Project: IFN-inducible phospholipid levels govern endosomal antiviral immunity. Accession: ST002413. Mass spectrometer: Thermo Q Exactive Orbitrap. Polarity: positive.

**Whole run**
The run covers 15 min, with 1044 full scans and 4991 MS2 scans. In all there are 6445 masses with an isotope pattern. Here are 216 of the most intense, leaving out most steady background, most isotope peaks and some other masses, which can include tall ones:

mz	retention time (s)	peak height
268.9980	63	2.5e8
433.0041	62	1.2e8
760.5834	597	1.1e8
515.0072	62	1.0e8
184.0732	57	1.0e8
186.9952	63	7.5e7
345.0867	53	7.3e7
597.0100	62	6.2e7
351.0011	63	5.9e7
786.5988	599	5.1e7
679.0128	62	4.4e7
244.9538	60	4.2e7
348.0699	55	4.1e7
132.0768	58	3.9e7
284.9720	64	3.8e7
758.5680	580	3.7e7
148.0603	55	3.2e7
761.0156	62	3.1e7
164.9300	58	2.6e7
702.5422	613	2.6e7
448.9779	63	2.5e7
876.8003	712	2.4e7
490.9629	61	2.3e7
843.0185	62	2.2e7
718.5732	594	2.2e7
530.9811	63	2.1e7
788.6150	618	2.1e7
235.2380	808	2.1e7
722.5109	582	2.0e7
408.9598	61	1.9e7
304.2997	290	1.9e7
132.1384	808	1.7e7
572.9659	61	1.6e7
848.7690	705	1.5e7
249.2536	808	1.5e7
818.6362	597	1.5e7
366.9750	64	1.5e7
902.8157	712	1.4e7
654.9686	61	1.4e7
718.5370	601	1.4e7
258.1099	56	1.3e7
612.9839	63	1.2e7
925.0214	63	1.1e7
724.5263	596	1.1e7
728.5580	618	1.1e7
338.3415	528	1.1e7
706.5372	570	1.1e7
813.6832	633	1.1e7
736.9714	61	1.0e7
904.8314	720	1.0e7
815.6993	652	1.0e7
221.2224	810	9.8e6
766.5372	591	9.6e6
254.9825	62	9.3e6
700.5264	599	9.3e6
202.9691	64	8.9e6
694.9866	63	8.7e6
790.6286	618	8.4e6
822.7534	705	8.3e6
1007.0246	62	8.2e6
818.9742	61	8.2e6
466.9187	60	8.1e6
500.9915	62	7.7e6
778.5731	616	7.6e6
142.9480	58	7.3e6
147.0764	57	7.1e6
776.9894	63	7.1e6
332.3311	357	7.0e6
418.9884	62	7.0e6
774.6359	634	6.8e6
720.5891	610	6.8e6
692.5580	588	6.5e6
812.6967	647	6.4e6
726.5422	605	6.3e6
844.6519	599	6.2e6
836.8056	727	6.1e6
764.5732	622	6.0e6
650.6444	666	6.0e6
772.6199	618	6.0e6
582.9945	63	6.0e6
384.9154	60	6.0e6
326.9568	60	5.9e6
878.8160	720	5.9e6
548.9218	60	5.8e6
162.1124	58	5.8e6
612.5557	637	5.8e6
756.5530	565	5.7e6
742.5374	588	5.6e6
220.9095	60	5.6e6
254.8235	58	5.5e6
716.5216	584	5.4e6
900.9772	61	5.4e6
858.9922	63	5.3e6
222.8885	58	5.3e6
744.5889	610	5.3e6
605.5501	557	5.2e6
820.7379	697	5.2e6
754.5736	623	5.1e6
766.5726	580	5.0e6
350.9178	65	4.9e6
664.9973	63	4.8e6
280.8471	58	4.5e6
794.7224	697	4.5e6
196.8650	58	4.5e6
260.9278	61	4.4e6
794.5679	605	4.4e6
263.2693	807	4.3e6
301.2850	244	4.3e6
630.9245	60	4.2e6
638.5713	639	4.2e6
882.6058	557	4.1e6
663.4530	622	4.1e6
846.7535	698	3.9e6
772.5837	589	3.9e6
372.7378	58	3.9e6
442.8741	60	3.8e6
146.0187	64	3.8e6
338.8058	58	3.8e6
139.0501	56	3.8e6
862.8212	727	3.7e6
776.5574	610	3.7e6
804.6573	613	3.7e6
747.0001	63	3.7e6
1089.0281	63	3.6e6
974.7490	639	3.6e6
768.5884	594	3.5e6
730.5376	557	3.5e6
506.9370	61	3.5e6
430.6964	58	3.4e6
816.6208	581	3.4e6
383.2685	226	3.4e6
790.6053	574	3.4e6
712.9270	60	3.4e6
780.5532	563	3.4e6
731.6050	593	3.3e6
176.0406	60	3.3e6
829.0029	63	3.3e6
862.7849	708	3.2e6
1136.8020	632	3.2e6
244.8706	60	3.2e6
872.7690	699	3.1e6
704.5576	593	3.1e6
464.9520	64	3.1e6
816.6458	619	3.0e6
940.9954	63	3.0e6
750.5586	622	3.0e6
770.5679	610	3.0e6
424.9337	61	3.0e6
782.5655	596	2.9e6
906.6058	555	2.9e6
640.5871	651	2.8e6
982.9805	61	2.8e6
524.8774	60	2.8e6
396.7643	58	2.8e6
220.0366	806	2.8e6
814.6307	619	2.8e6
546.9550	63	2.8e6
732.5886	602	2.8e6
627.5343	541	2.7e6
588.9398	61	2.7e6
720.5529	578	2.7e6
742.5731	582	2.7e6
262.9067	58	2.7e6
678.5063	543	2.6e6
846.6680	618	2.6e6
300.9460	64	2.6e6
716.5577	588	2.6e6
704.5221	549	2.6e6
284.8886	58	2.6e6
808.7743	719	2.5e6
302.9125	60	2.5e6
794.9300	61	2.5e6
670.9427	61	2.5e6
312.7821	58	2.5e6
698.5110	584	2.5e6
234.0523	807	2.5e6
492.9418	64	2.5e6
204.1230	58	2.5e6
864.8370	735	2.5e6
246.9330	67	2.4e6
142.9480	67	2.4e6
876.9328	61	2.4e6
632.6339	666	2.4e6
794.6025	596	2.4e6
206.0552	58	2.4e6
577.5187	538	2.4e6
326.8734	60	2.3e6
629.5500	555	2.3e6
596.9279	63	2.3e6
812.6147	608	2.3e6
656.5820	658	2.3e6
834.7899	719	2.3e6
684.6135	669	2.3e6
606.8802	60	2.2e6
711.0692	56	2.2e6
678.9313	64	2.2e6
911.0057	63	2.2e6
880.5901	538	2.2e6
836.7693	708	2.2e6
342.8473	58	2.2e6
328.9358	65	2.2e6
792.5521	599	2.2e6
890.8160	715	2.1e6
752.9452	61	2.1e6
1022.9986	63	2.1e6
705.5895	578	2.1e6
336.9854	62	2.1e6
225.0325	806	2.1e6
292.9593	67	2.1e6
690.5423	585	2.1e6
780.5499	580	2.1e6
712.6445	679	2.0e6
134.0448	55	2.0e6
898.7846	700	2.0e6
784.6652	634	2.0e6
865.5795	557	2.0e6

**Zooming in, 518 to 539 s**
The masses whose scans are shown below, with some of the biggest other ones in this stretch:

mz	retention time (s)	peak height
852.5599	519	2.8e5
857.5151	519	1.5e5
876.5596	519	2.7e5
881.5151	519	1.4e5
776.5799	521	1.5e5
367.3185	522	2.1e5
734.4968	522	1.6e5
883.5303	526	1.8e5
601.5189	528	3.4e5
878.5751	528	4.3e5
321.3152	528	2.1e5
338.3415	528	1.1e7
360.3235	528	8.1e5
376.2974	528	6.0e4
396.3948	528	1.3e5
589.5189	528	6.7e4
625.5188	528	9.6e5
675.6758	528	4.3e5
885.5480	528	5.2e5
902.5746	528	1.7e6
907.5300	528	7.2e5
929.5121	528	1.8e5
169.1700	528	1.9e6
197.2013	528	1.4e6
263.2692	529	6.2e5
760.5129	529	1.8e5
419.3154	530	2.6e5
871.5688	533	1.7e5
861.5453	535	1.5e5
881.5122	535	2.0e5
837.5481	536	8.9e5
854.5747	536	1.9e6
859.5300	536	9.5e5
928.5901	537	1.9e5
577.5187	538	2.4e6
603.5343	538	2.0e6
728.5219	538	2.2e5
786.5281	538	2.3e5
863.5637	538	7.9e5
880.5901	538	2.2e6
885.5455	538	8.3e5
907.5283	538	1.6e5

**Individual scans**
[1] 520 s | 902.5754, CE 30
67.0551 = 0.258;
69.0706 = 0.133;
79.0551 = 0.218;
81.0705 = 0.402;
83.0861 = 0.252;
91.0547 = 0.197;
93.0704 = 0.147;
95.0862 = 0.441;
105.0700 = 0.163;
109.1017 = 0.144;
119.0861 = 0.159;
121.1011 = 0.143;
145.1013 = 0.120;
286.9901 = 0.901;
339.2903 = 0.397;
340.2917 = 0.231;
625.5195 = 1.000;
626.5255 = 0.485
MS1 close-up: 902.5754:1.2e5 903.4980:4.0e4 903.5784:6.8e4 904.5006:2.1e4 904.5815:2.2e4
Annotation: Ion formula C47H85NO13P+; adduct and structure open. Likely class: Glycerophospholipids. This scan alone may not settle the call.
Peak formulas, by exact mass:
339.2903: C21H39O3+
145.1013: C11H13+
121.1011: C9H13+
119.0861: C9H11+
109.1017: C8H13+
105.0700: C8H9+
95.0862: C7H11+
93.0704: C7H9+
91.0547: C7H7+
83.0861: C6H11+
81.0705: C6H9+
79.0551: C6H7+
69.0706: C5H9+
67.0551: C5H7+

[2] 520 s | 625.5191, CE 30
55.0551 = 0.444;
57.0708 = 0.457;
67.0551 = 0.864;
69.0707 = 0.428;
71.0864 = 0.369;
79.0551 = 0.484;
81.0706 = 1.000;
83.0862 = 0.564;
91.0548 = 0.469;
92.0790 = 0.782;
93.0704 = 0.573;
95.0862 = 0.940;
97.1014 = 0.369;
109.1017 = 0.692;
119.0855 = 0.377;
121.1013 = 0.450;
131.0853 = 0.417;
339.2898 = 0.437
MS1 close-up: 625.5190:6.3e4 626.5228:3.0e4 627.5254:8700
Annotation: Appears at about the same time as scan 1, which has this ion among its fragments, so it may be a piece broken off in the ion source. Going by this scan only: C41H69O4+; most likely C41H70O5 as [M+H-H2O]+. No structure assigned. Likely class: Glycerolipids.
Peak formulas, by exact mass:
339.2898: C21H39O3+
131.0853: C10H11+
121.1013: C9H13+
119.0855: C9H11+
109.1017: C8H13+
97.1014: C7H13+
95.0862: C7H11+
93.0704: C7H9+
91.0548: C7H7+
83.0862: C6H11+
81.0706: C6H9+
79.0551: C6H7+
71.0864: C5H11+
69.0707: C5H9+
67.0551: C5H7+
57.0708: C4H9+
55.0551: C4H7+

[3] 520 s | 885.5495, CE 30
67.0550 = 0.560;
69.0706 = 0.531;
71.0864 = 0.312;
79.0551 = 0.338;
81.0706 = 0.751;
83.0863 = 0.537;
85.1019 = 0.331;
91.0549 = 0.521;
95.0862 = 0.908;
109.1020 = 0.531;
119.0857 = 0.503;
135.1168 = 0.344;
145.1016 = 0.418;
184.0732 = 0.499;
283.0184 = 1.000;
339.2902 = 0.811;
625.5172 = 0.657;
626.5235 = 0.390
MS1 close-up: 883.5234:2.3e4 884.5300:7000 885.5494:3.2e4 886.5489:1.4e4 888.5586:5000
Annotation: Elutes with scan 1, and the two masses fit one molecule, C47H81O13P, as [M+NH4]+ there and [M+H]+ here. Without that clue: By mass alone: 145.1016 C11H13+, 119.0857 C9H11+, 109.1020 C8H13+, 95.0862 C7H11+, 91.0549 C7H7+, 85.1019 C6H13+, 83.0863 C6H11+, 81.0706 C6H9+, 79.0551 C6H7+, 71.0864 C5H11+, 69.0706 C5H9+, 67.0550 C5H7+. Often a marker: 91.0549 (benzyl or tropylium); isomers are possible. Formula: undetermined. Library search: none.

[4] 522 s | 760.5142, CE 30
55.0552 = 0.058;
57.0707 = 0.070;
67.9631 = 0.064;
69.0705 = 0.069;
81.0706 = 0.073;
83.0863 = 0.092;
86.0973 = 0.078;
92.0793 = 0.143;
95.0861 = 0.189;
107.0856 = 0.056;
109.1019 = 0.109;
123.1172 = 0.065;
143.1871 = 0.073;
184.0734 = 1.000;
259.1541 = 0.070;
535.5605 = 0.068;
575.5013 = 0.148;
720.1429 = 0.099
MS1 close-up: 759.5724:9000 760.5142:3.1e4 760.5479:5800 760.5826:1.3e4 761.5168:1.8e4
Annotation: C40H75NO10P+; most likely C40H74NO10P as [M+H]+. No structure assigned. Likely class: Glycerophospholipids. This scan alone may not settle the call.
Peak formulas, by exact mass:
184.0734: C5H15NO4P+
123.1172: C9H15+
109.1019: C8H13+
107.0856: C8H11+
95.0861: C7H11+
86.0973: C5H12N+
83.0863: C6H11+
81.0706: C6H9+
69.0705: C5H9+
57.0707: C4H9+
55.0552: C4H7+

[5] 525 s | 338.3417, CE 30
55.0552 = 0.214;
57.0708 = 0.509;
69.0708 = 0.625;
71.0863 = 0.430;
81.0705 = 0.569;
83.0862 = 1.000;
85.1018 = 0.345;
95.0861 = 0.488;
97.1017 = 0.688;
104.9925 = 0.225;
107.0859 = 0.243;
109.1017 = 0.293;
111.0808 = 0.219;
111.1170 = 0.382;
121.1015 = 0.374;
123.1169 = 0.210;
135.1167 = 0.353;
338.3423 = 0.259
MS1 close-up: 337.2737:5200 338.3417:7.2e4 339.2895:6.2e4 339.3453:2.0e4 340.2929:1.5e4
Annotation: Probably FA 22:1 amide, C22H43NO, as [M+H]+.
Peak formulas, by exact mass:
338.3423: C22H44NO+ precursor
135.1167: C10H15+
123.1169: C9H15+
121.1015: C9H13+
111.1170: C8H15+
111.0808: C7H11O+
109.1017: C8H13+
107.0859: C8H11+
97.1017: C7H13+
95.0861: C7H11+
85.1018: C6H13+
83.0862: C6H11+
81.0705: C6H9+
71.0863: C5H11+
69.0708: C5H9+
57.0708: C4H9+
55.0552: C4H7+

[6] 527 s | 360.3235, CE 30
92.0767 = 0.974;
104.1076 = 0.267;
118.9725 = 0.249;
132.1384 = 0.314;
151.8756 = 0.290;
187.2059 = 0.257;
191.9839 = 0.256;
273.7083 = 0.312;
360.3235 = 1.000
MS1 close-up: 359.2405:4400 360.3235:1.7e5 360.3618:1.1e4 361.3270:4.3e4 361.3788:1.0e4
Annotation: Comes out with scan 5, and the two masses fit one molecule, C22H43NO, as [M+H]+ there and [M+Na]+ here. That would make the ion C22H43NNaO+.

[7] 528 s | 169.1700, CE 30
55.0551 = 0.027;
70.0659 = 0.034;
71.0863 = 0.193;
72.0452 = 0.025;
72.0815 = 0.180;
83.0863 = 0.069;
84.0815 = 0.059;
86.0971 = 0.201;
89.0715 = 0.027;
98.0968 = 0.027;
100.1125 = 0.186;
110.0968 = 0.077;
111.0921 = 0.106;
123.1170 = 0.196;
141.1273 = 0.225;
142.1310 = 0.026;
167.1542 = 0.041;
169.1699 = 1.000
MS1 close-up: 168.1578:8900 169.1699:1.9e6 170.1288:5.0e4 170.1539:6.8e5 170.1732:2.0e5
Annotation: Ion formula probably C10H21N2+.
Peak formulas, by exact mass:
169.1699: C10H21N2+ precursor
123.1170: C9H15+ (loss of CH6N2)
111.0921: C6H11N2+ (loss of C4H10)
110.0968: C7H12N+ (loss of C3H9N)
100.1125: C6H14N+ (loss of C4H7N)
98.0968: C6H12N+ (loss of C4H9N)
86.0971: C5H12N+ (loss of C5H9N)
84.0815: C5H10N+ (loss of C5H11N)
83.0863: C6H11+ (loss of C4H10N2)
72.0815: C4H10N+ (loss of C6H11N)
71.0863: C5H11+ (loss of C5H10N2)
70.0659: C4H8N+ (loss of C6H13N)
55.0551: C4H7+

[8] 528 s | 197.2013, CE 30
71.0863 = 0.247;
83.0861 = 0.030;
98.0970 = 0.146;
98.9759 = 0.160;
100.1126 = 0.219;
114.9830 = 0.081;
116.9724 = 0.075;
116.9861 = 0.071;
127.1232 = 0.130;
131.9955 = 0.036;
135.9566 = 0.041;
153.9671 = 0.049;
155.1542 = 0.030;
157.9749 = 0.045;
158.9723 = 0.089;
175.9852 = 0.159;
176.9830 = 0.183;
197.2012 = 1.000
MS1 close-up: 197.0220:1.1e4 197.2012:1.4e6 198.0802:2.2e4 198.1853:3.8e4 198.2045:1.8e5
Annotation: Ion formula probably C12H25N2+. The call may need more than this one scan.

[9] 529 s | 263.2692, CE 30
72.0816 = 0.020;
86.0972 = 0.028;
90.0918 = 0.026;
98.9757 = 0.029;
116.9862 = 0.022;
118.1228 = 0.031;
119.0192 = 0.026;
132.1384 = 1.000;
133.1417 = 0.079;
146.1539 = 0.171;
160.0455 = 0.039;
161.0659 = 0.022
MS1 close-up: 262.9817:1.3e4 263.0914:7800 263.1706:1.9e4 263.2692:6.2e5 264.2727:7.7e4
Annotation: C14H35N2O2+; most likely C7H17NO as [2M+H]+. No structure assigned. Likely class: Organonitrogen compounds. This ion alone may not settle the call.
Peak formulas, by exact mass:
146.1539: C8H20NO+
132.1384: C7H18NO+

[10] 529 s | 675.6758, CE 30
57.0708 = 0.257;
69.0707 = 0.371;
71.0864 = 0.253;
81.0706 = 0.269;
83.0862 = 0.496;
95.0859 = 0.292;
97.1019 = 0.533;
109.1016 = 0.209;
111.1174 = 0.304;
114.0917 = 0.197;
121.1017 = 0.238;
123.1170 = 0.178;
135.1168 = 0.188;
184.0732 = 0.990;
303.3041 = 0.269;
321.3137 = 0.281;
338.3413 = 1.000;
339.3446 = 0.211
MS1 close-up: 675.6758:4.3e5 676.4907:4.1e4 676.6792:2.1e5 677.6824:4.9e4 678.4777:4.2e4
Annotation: Elutes with scan 5, and the two masses fit one molecule, C22H43NO, as [M+H]+ there and [2M+H]+ here. Going by this scan only: The ion at 338.3413 would be the monomer if this is a proton-bound dimer. By mass alone: 123.1170 C9H15+, 121.1017 C9H13+, 114.0917 C6H12NO+, 111.1174 C8H15+, 109.1016 C8H13+, 97.1019 C7H13+, 95.0859 C7H11+, 83.0862 C6H11+, 81.0706 C6H9+, 69.0707 C5H9+. Formula: undetermined. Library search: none.

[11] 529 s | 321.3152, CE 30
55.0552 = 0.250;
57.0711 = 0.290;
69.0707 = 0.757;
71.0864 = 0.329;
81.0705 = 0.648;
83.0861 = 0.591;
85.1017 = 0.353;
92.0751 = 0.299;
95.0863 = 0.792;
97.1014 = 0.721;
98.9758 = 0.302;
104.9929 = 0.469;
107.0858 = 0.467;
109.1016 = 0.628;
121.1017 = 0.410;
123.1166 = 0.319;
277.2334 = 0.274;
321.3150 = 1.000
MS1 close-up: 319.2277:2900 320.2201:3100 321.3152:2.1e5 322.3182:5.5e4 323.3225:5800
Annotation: Elutes with scan 5, and the two masses fit one molecule, C22H43NO, as [M+H]+ there and [M+H-NH3]+ here. So this ion is probably C22H41O+.
Peak formulas, by exact mass:
321.3150: C22H41O+ precursor
123.1166: C9H15+
121.1017: C9H13+
109.1016: C8H13+
107.0858: C8H11+
97.1014: C7H13+
95.0863: C7H11+
85.1017: C6H13+
83.0861: C6H11+
81.0705: C6H9+
71.0864: C5H11+
69.0707: C5H9+
57.0711: C4H9+
55.0552: C4H7+

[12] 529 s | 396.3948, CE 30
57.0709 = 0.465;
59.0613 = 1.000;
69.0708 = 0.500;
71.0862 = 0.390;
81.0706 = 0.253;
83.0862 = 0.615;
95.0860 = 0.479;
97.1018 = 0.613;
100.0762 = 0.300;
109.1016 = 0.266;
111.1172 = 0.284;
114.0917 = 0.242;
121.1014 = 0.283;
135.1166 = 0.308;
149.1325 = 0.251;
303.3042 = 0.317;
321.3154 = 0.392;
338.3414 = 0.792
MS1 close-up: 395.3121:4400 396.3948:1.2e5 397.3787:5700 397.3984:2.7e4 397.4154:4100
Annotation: By mass alone: 149.1325 C11H17+, 121.1014 C9H13+, 114.0917 C6H12NO+, 111.1172 C8H15+, 109.1016 C8H13+, 100.0762 C5H10NO+, 97.1018 C7H13+, 95.0860 C7H11+, 83.0862 C6H11+, 81.0706 C6H9+, 71.0862 C5H11+. Formula: undetermined. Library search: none.

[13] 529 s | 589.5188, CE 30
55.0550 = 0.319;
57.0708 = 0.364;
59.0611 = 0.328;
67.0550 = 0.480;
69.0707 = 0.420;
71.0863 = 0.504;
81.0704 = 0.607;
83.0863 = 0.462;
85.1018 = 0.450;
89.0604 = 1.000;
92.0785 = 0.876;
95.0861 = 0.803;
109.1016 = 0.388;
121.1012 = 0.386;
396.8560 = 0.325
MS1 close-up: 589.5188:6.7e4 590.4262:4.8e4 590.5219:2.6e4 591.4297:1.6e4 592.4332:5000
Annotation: Ion formula probably C38H69O4+.
Peak formulas, by exact mass:
121.1012: C9H13+
109.1016: C8H13+
95.0861: C7H11+
85.1018: C6H13+
83.0863: C6H11+
81.0704: C6H9+
71.0863: C5H11+
69.0707: C5H9+
67.0550: C5H7+
57.0708: C4H9+
55.0550: C4H7+

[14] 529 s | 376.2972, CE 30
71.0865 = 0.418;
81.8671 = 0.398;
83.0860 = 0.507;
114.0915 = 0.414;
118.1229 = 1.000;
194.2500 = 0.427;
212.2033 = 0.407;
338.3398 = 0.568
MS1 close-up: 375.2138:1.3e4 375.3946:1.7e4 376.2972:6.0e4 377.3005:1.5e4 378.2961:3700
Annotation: Appears at about the same time as scan 5, and the two masses fit one molecule, C22H43NO, as [M+H]+ there and [M+K]+ here. Tentatively the lipid FA 22:1 amide (C22H43NO, [M+K]+). This ion alone may not settle the call.
Peak formulas, by exact mass:
118.1229: C6H16NO+
114.0915: C6H12NO+
83.0860: C6H11+
71.0865: C5H11+

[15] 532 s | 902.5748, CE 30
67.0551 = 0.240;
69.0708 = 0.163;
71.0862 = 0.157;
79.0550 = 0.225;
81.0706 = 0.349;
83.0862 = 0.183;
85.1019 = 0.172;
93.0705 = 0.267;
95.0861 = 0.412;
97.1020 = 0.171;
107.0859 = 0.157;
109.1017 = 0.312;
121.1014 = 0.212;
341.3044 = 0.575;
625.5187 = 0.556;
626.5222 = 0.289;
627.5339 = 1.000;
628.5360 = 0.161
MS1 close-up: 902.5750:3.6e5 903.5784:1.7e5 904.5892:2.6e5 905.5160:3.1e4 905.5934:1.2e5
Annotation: Ion formula C45H86NNaO13P+; adduct and structure open. This ion alone may not settle the call.
Peak formulas, by exact mass:
627.5339: C39H72NaO4+
121.1014: C9H13+
109.1017: C8H13+
107.0859: C8H11+
97.1020: C7H13+
95.0861: C7H11+
93.0705: C7H9+
85.1019: C6H13+
83.0862: C6H11+
81.0706: C6H9+
79.0550: C6H7+
71.0862: C5H11+
69.0708: C5H9+
67.0551: C5H7+

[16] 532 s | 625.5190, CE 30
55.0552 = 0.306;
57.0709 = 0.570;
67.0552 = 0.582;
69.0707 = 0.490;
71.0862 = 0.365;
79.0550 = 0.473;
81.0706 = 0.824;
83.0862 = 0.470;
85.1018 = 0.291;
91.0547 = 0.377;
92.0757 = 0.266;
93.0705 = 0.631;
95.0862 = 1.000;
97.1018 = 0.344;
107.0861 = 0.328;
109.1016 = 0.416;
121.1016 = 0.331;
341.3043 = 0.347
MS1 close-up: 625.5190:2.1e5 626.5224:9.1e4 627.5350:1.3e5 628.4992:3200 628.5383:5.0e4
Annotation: This mass peaks at the same time as that of scan 1, whose fragments include this mass, so it may be a piece formed before the scan. From this scan alone: C41H69O4+; most likely C41H70O5 as [M+H-H2O]+. No structure assigned.
Peak formulas, by exact mass:
121.1016: C9H13+
109.1016: C8H13+
107.0861: C8H11+
97.1018: C7H13+
95.0862: C7H11+
93.0705: C7H9+
91.0547: C7H7+
85.1018: C6H13+
83.0862: C6H11+
81.0706: C6H9+
79.0550: C6H7+
71.0862: C5H11+
69.0707: C5H9+
67.0552: C5H7+
57.0709: C4H9+
55.0552: C4H7+

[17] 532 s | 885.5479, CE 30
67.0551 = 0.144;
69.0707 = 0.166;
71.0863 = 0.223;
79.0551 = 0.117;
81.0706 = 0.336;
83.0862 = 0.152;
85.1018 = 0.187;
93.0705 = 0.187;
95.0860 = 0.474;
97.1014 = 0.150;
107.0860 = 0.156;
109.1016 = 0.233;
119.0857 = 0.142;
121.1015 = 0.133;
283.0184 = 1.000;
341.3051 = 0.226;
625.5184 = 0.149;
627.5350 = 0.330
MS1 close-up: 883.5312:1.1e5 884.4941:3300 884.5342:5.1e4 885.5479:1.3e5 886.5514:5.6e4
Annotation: This mass peaks at the same time as that of scan 1, and together they fit one molecule, C47H81O13P, as [M+NH4]+ there and [M+H]+ here. Going by this scan only: Ion formula probably C45H83NaO13P+.
Peak formulas, by exact mass:
627.5350: C39H72NaO4+
121.1015: C9H13+
119.0857: C9H11+
109.1016: C8H13+
107.0860: C8H11+
97.1014: C7H13+
95.0860: C7H11+
93.0705: C7H9+
85.1018: C6H13+
83.0862: C6H11+
81.0706: C6H9+
79.0551: C6H7+
71.0863: C5H11+
69.0707: C5H9+
67.0551: C5H7+

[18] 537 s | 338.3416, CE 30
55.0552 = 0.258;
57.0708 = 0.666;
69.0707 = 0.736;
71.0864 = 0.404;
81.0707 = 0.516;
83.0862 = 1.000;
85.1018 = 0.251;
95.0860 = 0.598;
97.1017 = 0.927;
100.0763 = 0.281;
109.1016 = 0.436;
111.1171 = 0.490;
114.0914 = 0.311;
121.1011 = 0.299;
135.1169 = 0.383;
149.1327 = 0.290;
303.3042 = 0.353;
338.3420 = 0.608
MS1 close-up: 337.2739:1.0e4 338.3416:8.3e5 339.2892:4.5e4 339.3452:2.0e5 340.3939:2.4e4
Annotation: [M+H]+ of FA 22:1 amide, C22H43NO; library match, given at the level the spectrum supports.
Peak formulas, by exact mass:
338.3420: C22H44NO+ precursor
149.1327: C11H17+
135.1169: C10H15+
121.1011: C9H13+
114.0914: C6H12NO+
111.1171: C8H15+
109.1016: C8H13+
100.0763: C5H10NO+
97.1017: C7H13+
95.0860: C7H11+
85.1018: C6H13+
83.0862: C6H11+
81.0707: C6H9+
71.0864: C5H11+
69.0707: C5H9+
57.0708: C4H9+
55.0552: C4H7+

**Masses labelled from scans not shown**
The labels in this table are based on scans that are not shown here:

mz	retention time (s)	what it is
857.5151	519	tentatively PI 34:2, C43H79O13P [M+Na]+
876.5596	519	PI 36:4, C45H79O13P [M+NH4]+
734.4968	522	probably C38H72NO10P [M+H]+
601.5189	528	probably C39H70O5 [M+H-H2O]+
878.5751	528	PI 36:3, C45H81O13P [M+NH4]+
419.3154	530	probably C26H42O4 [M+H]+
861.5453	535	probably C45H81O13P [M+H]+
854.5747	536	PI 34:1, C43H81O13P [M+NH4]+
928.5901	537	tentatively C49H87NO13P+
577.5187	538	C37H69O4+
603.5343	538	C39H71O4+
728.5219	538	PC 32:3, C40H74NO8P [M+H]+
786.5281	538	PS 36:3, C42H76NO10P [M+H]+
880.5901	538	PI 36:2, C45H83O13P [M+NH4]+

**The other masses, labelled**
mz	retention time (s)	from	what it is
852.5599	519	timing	probably [M+NH4]+ of the molecule that gives 857.5151 (tentatively PI 34:2)
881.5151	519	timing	probably [M+Na]+ of the molecule that gives 876.5596 (PI 36:4)
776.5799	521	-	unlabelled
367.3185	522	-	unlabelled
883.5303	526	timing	probably [M+Na]+ of the molecule that gives 878.5751 (PI 36:3)
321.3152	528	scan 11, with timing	probably [M+H-NH3]+ of the molecule that gives 338.3415 (likely FA 22:1 amide), usually a lab contaminant
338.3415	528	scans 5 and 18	likely FA 22:1 amide, C22H43NO [M+H]+, usually a lab contaminant
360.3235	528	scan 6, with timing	probably [M+Na]+ of the molecule that gives 338.3415 (likely FA 22:1 amide), usually a lab contaminant
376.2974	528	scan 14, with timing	probably [M+K]+ of the molecule that gives 338.3415 (likely FA 22:1 amide), usually a lab contaminant
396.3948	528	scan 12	unlabelled
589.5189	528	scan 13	tentatively C38H69O4+
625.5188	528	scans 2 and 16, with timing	C41H69O4+, probably an in-source fragment of the molecule that gives 902.5746 (C47H81O13P)
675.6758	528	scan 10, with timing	probably [2M+H]+ of the molecule that gives 338.3415 (likely FA 22:1 amide), usually a lab contaminant
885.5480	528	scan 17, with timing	tentatively C45H83NaO13P+, though it may just be [M+H]+ of the molecule that gives 902.5746 (C47H81O13P)
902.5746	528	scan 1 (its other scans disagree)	probably C47H85NO13P+, which with 907.5300, 929.5121 and 625.5188 fits [M+NH4]+ of C47H81O13P
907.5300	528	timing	probably [M+Na]+ of the molecule that gives 902.5746 (C47H81O13P)
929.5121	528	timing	probably [M+2Na-H]+ of the molecule that gives 902.5746 (C47H81O13P)
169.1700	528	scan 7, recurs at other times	tentatively C10H21N2+ (perhaps background, or a peak's tail)
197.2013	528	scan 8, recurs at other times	tentatively C12H25N2+ (perhaps background, or a peak's tail)
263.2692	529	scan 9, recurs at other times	probably C7H17NO [2M+H]+ (perhaps background, or a peak's tail)
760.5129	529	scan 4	probably C40H74NO10P [M+H]+
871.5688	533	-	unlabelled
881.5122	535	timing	probably [M+2Na-H]+ of the molecule that gives 854.5747 (PI 34:1)
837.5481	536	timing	probably [M+H]+ of the molecule that gives 854.5747 (PI 34:1)
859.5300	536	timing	probably [M+Na]+ of the molecule that gives 854.5747 (PI 34:1)
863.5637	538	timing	probably [M+H]+ of the molecule that gives 880.5901 (PI 36:2)
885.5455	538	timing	probably [M+Na]+ of the molecule that gives 880.5901 (PI 36:2)
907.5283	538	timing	probably [M+2Na-H]+ of the molecule that gives 880.5901 (PI 36:2)

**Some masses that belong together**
- At 519 s, 2 masses probably come from one molecule, PI 36:4 (C45H79O13P): 876.5596 [M+NH4]+ and 881.5151 [M+Na]+.
- At 519 s, 2 masses probably come from one molecule, tentatively PI 34:2 (C43H79O13P): 857.5151 [M+Na]+ and 852.5599 [M+NH4]+.
- At 528 s, 2 masses probably come from one molecule, PI 36:3 (C45H81O13P): 878.5751 [M+NH4]+ and 883.5303 [M+Na]+.
- At 528 s, 5 masses probably come from one molecule, likely FA 22:1 amide (C22H43NO), usually a lab contaminant: 338.3415 [M+H]+, 360.3235 [M+Na]+, 376.2974 [M+K]+, 675.6758 [2M+H]+ and 321.3152 [M+H-NH3]+.
- At 528 s, 4 masses probably come from one molecule, C47H81O13P: 902.5746 [M+NH4]+, 907.5300 [M+Na]+, 929.5121 [M+2Na-H]+ and 625.5188 fragment.
- At 536 s, 4 masses probably come from one molecule, PI 34:1 (C43H81O13P): 854.5747 [M+NH4]+, 837.5481 [M+H]+, 859.5300 [M+Na]+ and 881.5122 [M+2Na-H]+.
- At 538 s, 4 masses probably come from one molecule, PI 36:2 (C45H83O13P): 880.5901 [M+NH4]+, 863.5637 [M+H]+, 885.5455 [M+Na]+ and 907.5283 [M+2Na-H]+.